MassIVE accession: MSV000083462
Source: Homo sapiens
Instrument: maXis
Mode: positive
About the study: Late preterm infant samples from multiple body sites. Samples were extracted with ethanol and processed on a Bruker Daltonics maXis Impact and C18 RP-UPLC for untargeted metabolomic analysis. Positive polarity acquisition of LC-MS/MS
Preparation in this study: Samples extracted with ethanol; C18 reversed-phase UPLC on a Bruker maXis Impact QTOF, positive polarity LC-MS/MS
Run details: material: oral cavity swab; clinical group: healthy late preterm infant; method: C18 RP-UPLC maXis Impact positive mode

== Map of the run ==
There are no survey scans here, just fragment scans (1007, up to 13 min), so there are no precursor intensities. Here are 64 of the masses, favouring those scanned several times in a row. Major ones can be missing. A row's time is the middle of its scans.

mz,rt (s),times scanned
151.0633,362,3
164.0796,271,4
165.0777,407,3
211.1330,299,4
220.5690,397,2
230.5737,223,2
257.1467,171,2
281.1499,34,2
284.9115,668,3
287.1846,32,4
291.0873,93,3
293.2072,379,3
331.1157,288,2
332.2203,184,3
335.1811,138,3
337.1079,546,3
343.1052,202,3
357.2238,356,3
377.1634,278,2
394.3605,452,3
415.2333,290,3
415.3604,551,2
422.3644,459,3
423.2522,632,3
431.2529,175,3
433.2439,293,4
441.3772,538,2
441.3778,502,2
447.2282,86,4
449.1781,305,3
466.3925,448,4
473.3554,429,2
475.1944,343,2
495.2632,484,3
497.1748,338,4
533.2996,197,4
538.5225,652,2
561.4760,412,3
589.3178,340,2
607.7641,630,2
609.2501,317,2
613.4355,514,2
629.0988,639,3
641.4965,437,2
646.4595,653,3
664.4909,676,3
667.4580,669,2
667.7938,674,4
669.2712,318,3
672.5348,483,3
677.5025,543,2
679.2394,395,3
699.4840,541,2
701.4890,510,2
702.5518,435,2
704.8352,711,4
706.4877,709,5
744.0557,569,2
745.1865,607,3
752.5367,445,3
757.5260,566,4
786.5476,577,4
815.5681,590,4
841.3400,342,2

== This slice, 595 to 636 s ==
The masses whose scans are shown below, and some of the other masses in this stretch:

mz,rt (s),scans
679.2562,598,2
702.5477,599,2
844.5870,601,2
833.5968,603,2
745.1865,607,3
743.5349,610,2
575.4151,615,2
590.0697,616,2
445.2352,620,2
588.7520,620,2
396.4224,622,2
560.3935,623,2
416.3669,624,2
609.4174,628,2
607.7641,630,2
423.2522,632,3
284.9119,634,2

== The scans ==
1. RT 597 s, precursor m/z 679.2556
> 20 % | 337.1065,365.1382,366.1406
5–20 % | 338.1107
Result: Ranked ion formulas (unconfirmed): C33H43O15+, score 0.16; C40H39O10+, score 0.09. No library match.

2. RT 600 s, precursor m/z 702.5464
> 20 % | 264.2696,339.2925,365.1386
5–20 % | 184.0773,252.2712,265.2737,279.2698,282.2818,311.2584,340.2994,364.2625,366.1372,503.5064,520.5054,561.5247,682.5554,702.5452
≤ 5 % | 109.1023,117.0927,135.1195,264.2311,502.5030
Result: Tentative composition C39H77NO7P+.
Peak formulas, by exact mass:
109.1023 C8H13+
117.0927 C6H13O2+
184.0773 C12H10NO+
252.2712 C17H34N+
264.2311 C17H30NO+
264.2696 C18H34N+
279.2698 C19H35O+
282.2818 C18H36NO+
311.2584 C19H35O3+
339.2925 C21H39O3+
340.2994 C24H38N+
502.5030 C34H64NO+
561.5247 C37H69O3+
702.5452 precursor

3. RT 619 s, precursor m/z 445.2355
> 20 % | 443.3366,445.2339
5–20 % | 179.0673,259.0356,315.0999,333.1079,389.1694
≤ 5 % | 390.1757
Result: Tentative composition C20H39NaO7P+. Some main peaks are unassigned, so the spectrum may be mixed.

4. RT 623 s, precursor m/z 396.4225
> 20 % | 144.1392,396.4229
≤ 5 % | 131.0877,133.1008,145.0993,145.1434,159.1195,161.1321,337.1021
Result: C26H54NO+; most likely C26H53NO as [M+H]+. No structure assigned.
Candidates for C26H53NO [M+H]+, with the chance of each:
16-methyl-N-octylheptadecanamide, CCCCCCCCNC(=O)CCCCCCCCCCCCCCC(C)C, p=9%
N-octadecyloctanamide, CCCCCCCCCCCCCCCCCCNC(=O)CCCCCCC, p=4%
something else, p=87%
Peak formulas, by exact mass:
144.1392 C8H18NO+
396.4229 precursor

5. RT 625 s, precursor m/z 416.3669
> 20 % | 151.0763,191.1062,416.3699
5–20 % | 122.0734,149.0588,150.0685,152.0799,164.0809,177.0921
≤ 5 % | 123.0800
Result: Ranked ion formulas (unconfirmed): C24H51NO2P+, score 0.27. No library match.

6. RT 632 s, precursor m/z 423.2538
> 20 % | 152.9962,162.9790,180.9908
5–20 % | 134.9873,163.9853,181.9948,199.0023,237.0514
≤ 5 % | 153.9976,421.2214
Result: C20H40O7P+; most likely C20H39O7P as [M+H]+. No structure assigned. This scan alone may not settle the call.
Candidates for C20H39O7P [M+H]+, with the chance of each:
dibutyl 2-dibutoxyphosphorylbutanedioate, CCCCOC(=O)CC(C(=O)OCCCC)P(=O)(OCCCC)OCCCC, p=26%
(1,4-dioctoxy-1,4-dioxobutan-2-yl)phosphonic acid, CCCCCCCCOC(=O)CC(C(=O)OCCCCCCCC)P(=O)(O)O, p=10%
something else, p=64%
Peak formulas, by exact mass:
152.9962 C3H6O5P+
162.9790 C4H4O5P+
180.9908 C4H6O6P+
237.0514 C8H14O6P+

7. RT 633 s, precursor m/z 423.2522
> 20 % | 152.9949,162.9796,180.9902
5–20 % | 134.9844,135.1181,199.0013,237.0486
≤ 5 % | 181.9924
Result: Tentatively dibutyl 2-dibutoxyphosphorylbutanedioate, CCCCOC(=O)CC(C(=O)OCCCC)P(=O)(OCCCC)OCCCC (C20H39O7P, [M+H]+). This scan alone may not settle the call.
Candidates for C20H39O7P [M+H]+, with the chance of each:
dibutyl 2-dibutoxyphosphorylbutanedioate, CCCCOC(=O)CC(C(=O)OCCCC)P(=O)(OCCCC)OCCCC, p=55%
something else, p=45%
Peak formulas, by exact mass:
134.9844 C3H4O4P+
135.1181 C10H15+
152.9949 C3H6O5P+
162.9796 C4H4O5P+
180.9902 C4H6O6P+

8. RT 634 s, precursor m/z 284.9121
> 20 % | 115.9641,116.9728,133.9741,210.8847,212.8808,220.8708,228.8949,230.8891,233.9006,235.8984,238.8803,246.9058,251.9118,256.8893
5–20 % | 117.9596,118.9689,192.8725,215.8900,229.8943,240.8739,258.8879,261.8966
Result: Likely inorganic or metal-containing ion.

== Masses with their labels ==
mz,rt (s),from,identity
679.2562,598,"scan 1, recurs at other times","not assigned (perhaps background, or a peak's tail)"
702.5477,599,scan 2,tentatively C39H77NO7P+
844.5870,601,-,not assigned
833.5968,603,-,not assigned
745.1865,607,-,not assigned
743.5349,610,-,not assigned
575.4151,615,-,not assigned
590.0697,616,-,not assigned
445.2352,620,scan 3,tentatively C20H39NaO7P+ (the spectrum may be mixed)
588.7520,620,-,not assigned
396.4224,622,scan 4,probably C26H53NO [M+H]+
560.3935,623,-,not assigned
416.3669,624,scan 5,not assigned
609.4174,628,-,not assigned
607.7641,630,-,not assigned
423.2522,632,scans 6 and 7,"tentatively dibutyl 2-dibutoxyphosphorylbutanedioate, C20H39O7P [M+H]+, usually a lab contaminant"
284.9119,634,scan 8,probably an inorganic or metal-containing ion